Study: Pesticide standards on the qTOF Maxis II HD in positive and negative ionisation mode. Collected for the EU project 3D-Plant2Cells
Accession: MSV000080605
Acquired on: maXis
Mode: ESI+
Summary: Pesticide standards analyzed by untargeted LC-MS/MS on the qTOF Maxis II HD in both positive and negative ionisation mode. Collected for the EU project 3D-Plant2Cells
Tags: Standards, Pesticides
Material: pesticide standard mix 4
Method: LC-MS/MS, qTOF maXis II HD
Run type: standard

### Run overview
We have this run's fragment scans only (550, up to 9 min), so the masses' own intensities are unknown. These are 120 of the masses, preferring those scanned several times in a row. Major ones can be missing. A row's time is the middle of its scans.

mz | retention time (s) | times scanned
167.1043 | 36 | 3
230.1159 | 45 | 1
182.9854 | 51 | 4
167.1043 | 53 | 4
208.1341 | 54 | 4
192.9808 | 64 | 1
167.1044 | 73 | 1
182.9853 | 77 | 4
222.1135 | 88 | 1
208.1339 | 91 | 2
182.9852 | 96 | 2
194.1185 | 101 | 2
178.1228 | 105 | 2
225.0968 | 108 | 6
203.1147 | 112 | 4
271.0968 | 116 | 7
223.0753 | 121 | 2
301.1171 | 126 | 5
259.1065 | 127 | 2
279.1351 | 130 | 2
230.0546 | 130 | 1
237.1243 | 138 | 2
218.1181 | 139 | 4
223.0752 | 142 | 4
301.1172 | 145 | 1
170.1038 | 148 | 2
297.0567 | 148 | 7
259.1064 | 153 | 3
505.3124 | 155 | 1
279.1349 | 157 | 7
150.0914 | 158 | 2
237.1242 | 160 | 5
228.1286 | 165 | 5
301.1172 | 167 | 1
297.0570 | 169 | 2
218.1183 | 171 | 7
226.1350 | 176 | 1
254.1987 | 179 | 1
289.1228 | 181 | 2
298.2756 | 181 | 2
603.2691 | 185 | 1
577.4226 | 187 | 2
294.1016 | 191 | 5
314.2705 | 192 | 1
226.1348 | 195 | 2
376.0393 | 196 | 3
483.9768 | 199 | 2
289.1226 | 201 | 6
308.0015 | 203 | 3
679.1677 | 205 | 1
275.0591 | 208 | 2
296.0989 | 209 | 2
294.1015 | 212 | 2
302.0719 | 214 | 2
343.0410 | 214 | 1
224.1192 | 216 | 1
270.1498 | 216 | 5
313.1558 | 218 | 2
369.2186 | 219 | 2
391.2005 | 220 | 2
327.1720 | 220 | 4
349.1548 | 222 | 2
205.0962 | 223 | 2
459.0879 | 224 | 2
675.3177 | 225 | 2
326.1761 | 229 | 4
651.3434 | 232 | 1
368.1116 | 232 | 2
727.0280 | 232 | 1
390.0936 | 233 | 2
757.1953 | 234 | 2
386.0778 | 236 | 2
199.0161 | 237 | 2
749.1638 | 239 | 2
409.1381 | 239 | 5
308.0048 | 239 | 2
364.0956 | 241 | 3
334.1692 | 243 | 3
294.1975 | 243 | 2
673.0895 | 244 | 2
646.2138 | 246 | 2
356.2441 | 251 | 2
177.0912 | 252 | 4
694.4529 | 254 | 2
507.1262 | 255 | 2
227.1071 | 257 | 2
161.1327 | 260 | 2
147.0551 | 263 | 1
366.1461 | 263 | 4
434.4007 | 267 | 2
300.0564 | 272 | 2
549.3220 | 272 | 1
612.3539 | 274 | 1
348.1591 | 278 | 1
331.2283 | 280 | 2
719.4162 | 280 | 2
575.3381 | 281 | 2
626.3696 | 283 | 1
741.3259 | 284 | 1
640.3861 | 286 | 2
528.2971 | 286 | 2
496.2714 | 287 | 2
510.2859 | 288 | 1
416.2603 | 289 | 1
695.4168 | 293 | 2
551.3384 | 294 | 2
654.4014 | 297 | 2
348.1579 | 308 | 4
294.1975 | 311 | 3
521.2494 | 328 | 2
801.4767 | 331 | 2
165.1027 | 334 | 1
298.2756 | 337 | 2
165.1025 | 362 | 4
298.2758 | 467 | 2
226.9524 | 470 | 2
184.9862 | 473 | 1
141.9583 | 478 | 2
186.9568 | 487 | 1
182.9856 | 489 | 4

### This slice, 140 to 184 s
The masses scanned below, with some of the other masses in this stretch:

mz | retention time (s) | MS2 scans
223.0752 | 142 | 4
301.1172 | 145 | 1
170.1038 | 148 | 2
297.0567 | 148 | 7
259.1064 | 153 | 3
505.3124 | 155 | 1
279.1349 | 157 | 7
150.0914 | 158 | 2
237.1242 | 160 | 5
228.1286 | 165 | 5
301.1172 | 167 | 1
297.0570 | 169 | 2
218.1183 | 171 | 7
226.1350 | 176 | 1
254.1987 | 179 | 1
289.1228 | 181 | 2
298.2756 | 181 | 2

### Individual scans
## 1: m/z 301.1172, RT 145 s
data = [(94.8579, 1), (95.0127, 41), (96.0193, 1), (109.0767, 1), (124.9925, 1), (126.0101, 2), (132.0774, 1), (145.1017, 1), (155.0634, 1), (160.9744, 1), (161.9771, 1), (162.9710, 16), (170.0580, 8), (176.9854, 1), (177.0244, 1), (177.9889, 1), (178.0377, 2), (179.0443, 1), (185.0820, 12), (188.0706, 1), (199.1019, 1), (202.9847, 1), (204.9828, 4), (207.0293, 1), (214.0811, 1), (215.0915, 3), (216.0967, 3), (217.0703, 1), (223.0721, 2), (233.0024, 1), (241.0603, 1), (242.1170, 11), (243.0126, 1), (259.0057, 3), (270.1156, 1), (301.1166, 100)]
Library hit: COCC(=O)N(c1c(C)cccc1C)N1CCOC1=O; C14H18N2O4; [M+Na]+.
Peak assignments:
  95.0127 C5H3O2+
  109.0767 C6H9N2+
  170.0580 C9H9NNaO+
  185.0820 C9H13O4+
  188.0706 C11H10NO2+
  301.1166 precursor

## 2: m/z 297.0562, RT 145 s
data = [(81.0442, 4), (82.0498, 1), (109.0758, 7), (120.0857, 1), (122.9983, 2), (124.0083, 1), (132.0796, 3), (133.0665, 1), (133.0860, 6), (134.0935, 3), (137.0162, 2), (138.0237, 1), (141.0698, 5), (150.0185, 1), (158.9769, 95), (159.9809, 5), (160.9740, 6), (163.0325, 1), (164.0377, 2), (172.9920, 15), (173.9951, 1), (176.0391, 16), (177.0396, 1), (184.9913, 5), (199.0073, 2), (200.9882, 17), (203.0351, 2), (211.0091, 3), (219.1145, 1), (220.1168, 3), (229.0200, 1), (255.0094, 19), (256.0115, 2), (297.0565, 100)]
Level 2: imazalil | C14H14Cl2N2O | [M+H]+ | C=CCOC(Cn1ccnc1)c1ccc(Cl)cc1Cl Stereochemistry is not determined.
Peak assignments:
  81.0442 C4H5N2+
  109.0758 C6H9N2+
  137.0162 C8H6Cl+
  141.0698 C11H9+
  158.9769 C7H5Cl2+
  172.9920 C8H7Cl2+
  176.0391 C11H9Cl+•
  199.0073 C10H9Cl2+
  200.9882 C9H7Cl2O+
  255.0094 C11H9Cl2N2O+
  297.0565 precursor

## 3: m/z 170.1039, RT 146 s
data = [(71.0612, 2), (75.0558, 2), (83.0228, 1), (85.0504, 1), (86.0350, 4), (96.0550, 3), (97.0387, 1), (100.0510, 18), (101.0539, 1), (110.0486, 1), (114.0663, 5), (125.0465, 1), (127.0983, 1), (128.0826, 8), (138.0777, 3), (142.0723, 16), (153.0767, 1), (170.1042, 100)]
[M+H]+ of C6H11N5O; best candidate, uncertain: 2-N-ethyl-6-methoxy-1,3,5-triazine-2,4-diamine, CCNc1nc(N)nc(OC)n1. Class: Triazines.
Ranked candidates for C6H11N5O [M+H]+:
  2-N-ethyl-6-methoxy-1,3,5-triazine-2,4-diamine, CCNc1nc(N)nc(OC)n1: 0.56
  CCN=C1NC(=N)NC(=CO)N1 (in silico): 0.03
  none of these: 0.41
Peak assignments:
  71.0612 C3H7N2+
  75.0558 C2H7N2O+
  96.0550 C4H6N3+
  100.0510 C3H6N3O+
  114.0663 C4H8N3O+
  128.0826 C5H10N3O+
  138.0777 C5H8N5+
  153.0767 C6H9N4O+
  170.1042 precursor

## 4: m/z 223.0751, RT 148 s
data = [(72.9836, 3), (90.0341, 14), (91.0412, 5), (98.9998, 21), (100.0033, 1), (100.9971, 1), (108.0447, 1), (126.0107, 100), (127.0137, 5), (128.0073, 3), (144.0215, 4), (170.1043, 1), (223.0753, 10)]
Acetamiprid, C10H11ClN4, [M+H]+, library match (level 2). SMILES CC(=NC#N)N(C)Cc1ccc(Cl)nc1.
Peak assignments:
  72.9836 C3H2Cl+
  90.0341 C6H4N+
  98.9998 C5H4Cl+
  126.0107 C6H5ClN+
  223.0753 precursor

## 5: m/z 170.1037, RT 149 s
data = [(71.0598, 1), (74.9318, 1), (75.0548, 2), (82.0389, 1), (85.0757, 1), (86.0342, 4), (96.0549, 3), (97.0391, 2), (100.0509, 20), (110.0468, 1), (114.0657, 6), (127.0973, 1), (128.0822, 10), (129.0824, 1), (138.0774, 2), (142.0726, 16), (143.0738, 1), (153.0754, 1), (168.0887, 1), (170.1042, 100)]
[M+H]+ of C6H11N5O; best candidate, uncertain: 2-N-ethyl-6-methoxy-1,3,5-triazine-2,4-diamine, CCNc1nc(N)nc(OC)n1.
Ranked candidates for C6H11N5O [M+H]+:
  2-N-ethyl-6-methoxy-1,3,5-triazine-2,4-diamine, CCNc1nc(N)nc(OC)n1: 0.56
  CCN=C1NC(=N)NC(=CO)N1 (in silico): 0.03
  none of these: 0.41
Peak assignments:
  71.0598 C3H7N2+
  75.0548 C2H7N2O+
  96.0549 C4H6N3+
  97.0391 C4H5N2O+
  100.0509 C3H6N3O+
  114.0657 C4H8N3O+
  128.0822 C5H10N3O+
  138.0774 C5H8N5+
  170.1042 precursor

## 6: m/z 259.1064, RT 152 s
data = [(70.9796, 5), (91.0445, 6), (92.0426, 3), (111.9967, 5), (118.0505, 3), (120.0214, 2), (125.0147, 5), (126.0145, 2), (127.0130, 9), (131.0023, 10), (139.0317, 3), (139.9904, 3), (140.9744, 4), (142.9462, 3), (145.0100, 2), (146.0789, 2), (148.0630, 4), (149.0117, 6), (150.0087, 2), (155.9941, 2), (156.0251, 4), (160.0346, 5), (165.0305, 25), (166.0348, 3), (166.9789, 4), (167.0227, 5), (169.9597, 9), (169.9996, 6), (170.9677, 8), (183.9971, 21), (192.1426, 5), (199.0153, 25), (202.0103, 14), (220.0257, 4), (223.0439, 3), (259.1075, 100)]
Composition C12H16N2NaO3+; not identified further. This ion alone may not settle the call.

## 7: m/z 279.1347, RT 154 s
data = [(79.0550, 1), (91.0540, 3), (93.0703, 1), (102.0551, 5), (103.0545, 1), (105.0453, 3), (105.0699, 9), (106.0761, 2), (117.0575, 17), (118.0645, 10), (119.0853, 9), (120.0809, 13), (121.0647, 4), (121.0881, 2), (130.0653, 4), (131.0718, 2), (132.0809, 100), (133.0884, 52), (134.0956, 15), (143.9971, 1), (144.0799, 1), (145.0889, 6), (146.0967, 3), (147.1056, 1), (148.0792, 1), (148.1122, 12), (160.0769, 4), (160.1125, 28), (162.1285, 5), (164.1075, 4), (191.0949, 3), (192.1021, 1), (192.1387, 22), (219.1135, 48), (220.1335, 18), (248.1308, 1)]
Level 2: C14H18N2O4 | [M+H]+ | COCC(=O)N(c1c(C)cccc1C)N1CCOC1=O.
Peak assignments:
  79.0550 C6H7+
  91.0540 C7H7+
  93.0703 C7H9+
  102.0551 C4H8NO2+
  103.0545 C8H7+
  105.0453 C6H5N2+
  105.0699 C8H9+
  117.0575 C8H7N+•
  118.0645 C8H8N+
  119.0853 C9H11+
  120.0809 C8H10N+
  121.0647 C8H9O+
  130.0653 C9H8N+
  132.0809 C9H10N+
  146.0967 C10H12N+
  148.1122 C10H14N+
  160.0769 C10H10NO+
  160.1125 C11H14N+
  162.1285 C11H16N+
  164.1075 C10H14NO+
  192.1021 C11H14NO2+
  192.1387 C12H18NO+
  219.1135 C12H15N2O2+
  220.1335 C13H18NO2+

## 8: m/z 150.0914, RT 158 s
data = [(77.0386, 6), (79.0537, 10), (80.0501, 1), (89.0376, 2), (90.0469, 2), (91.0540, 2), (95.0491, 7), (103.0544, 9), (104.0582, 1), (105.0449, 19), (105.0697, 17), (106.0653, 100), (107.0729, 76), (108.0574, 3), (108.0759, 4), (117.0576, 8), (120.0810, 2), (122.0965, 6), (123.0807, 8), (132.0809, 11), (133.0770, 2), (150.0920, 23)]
Ion formula probably C9H12NO+. This spectrum alone may not be enough to confirm it.
Peak assignments:
  77.0386 C6H5+
  79.0537 C6H7+
  95.0491 C6H7O+
  103.0544 C8H7+
  105.0697 C8H9+
  106.0653 C7H8N+
  107.0729 C7H9N+•
  122.0965 C8H12N+
  123.0807 C8H11O+
  132.0809 C9H10N+
  150.0920 precursor

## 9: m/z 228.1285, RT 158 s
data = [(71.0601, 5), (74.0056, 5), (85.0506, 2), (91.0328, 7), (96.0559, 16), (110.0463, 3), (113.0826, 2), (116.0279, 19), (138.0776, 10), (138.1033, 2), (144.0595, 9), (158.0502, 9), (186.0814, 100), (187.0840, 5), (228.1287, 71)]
Ametryn, C9H17N5S, [M+H]+, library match (level 2). SMILES CCNc1nc(NC(C)C)nc(SC)n1.
Peak assignments:
  71.0601 C3H7N2+
  74.0056 C2H4NS+
  91.0328 C2H7N2S+
  96.0559 C4H6N3+
  113.0826 C4H9N4+
  116.0279 C3H6N3S+
  138.0776 C5H8N5+
  138.1033 C7H12N3+
  144.0595 C5H10N3S+
  186.0814 C6H12N5S+
  228.1287 precursor

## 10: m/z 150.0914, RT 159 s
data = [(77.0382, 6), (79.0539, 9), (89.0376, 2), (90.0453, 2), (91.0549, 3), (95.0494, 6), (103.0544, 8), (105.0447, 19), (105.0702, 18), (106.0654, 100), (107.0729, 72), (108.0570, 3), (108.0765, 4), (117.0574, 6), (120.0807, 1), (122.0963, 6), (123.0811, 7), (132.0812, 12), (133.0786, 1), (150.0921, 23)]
Ion formula probably C9H12NO+. This spectrum alone may not be enough to confirm it.
Peak assignments:
  77.0382 C6H5+
  79.0539 C6H7+
  95.0494 C6H7O+
  103.0544 C8H7+
  105.0702 C8H9+
  106.0654 C7H8N+
  107.0729 C7H9N+•
  122.0963 C8H12N+
  123.0811 C8H11O+
  132.0812 C9H10N+
  150.0921 precursor

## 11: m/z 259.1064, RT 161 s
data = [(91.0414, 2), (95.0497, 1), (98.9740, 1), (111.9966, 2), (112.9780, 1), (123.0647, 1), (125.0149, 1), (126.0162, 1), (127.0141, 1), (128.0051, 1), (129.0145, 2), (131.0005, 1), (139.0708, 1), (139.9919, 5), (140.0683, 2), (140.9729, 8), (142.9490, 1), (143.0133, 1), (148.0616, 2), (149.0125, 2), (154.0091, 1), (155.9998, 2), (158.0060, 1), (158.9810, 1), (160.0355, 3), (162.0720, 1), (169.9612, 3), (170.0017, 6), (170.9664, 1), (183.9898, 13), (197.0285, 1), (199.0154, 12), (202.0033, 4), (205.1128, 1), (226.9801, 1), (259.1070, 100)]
Composition C12H16N2NaO3+; not identified further. This ion alone may not settle the call.

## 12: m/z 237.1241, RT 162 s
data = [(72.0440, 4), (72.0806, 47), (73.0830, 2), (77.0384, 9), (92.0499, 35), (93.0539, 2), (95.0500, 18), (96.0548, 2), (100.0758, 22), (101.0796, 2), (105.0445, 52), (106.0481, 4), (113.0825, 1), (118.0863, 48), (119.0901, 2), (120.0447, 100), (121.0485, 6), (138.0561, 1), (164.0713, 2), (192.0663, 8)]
[M+H]+, C12H16N2O3, CCNC(=O)C(C)OC(=O)Nc1ccccc1, Carbetamide [level 2] No standard was run, so an isomer is possible.
Peak assignments:
  72.0440 C3H6NO+
  72.0806 C4H10N+
  77.0384 C6H5+ phenyl
  92.0499 C6H6N+
  95.0500 C6H7O+
  100.0758 C5H10NO+
  105.0445 C6H5N2+
  118.0863 C5H12NO2+
  120.0447 C7H6NO+

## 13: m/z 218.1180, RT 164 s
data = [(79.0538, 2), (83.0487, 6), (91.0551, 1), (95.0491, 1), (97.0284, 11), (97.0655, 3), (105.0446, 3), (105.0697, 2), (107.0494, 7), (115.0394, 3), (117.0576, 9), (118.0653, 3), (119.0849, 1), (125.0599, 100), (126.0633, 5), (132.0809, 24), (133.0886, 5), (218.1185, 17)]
Pyracarbolid, C13H15NO2, [M+H]+, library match (level 2). SMILES CC1=C(C(=O)Nc2ccccc2)CCCO1 A positional isomer or stereoisomer could give the same spectrum.
Peak assignments:
  79.0538 C6H7+
  83.0487 C5H7O+
  95.0491 C6H7O+
  97.0284 C5H5O2+
  97.0655 C6H9O+
  107.0494 C7H7O+
  125.0599 C7H9O2+
  218.1185 precursor

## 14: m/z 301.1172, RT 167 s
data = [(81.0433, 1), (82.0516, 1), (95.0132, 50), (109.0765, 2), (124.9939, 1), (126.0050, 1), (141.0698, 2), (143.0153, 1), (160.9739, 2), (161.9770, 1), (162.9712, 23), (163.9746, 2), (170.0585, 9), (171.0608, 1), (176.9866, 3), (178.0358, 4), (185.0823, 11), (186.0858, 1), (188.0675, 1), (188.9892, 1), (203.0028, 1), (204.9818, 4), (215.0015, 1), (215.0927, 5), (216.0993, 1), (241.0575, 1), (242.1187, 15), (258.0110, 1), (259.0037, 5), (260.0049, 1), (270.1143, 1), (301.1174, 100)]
C14H18N2O4, [M+Na]+, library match (level 2). SMILES O(C)CC(=O)N(c1c(C)cccc1C)N1CCOC1=O.
Peak assignments:
  81.0433 C2H6N2Na+
  95.0132 C5H3O2+
  109.0765 C6H9N2+
  141.0698 C11H9+
  170.0585 C9H9NNaO+
  185.0823 C9H13O4+
  215.0927 C11H14NNaO2+•
  216.0993 C11H15NNaO2+
  301.1174 precursor

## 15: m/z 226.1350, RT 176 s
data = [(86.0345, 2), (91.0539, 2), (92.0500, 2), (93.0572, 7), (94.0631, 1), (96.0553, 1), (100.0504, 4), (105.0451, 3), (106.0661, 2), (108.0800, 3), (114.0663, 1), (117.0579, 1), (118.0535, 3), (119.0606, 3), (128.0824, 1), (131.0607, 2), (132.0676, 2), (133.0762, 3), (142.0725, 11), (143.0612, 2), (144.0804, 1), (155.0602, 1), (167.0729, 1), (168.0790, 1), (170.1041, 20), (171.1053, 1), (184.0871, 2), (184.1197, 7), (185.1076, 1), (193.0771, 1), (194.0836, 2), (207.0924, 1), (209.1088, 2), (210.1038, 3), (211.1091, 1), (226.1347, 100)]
Ion C14H16N3+, likely [M+H]+ of C14H15N3; structure open.

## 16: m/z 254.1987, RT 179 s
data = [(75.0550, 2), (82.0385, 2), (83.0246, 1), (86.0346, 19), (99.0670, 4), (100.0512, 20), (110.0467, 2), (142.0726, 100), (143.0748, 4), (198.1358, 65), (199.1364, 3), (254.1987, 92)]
Level 3: related to the [M+H]+ ion of secbumeton, CCNc1nc(NC(C)CC)nc(OC)n1, with +C2H4 (+28.0313 Da). Ion C12H24N5O+, neutral C12H23N5O. The scaffold is a hypothesis.
Peak assignments:
  75.0550 C2H7N2O+
  83.0246 C3H3N2O+
  100.0512 C3H6N3O+
  198.1358 C8H16N5O+
  254.1987 precursor

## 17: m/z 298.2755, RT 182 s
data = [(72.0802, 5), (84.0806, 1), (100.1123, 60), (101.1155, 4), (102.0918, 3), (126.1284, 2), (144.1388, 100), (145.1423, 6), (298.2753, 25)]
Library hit: Spiroxamine; C18H35NO2; [M+H]+; CCCN(CC)CC1COC2(CCC(C(C)(C)C)CC2)O1. No standard was run, so an isomer is possible.
Peak assignments:
  72.0802 C4H10N+
  84.0806 C5H10N+
  100.1123 C6H14N+
  102.0918 C5H12NO+
  126.1284 C8H16N+
  144.1388 C8H18NO+
  298.2753 precursor

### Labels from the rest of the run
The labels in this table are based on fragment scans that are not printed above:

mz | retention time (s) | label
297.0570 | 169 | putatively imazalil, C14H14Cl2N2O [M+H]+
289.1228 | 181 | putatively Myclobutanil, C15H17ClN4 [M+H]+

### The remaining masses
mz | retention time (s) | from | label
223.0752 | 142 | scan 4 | putatively Acetamiprid, C10H11ClN4 [M+H]+
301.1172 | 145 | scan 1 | putatively COCC(=O)N(c1c(C)cccc1C)N1CCOC1=O, C14H18N2O4 [M+Na]+
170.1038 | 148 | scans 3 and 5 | tentatively 2-N-ethyl-6-methoxy-1,3,5-triazine-2,4-diamine, C6H11N5O [M+H]+
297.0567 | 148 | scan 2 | putatively imazalil, C14H14Cl2N2O [M+H]+
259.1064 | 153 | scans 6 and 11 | probably C12H16N2NaO3+
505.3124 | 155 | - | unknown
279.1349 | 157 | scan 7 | putatively COCC(=O)N(c1c(C)cccc1C)N1CCOC1=O, C14H18N2O4 [M+H]+
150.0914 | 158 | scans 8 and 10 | tentatively C9H12NO+
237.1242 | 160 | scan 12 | putatively Carbetamide, C12H16N2O3 [M+H]+
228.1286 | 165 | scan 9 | putatively Ametryn, C9H17N5S [M+H]+
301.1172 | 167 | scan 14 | putatively COCC(=O)N(c1c(C)cccc1C)N1CCOC1=O, C14H18N2O4 [M+Na]+
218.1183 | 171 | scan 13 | putatively Pyracarbolid, C13H15NO2 [M+H]+
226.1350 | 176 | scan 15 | probably C14H15N3 [M+H]+
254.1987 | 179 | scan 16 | probably C12H23N5O [M+H]+
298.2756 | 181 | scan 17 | putatively Spiroxamine, C18H35NO2 [M+H]+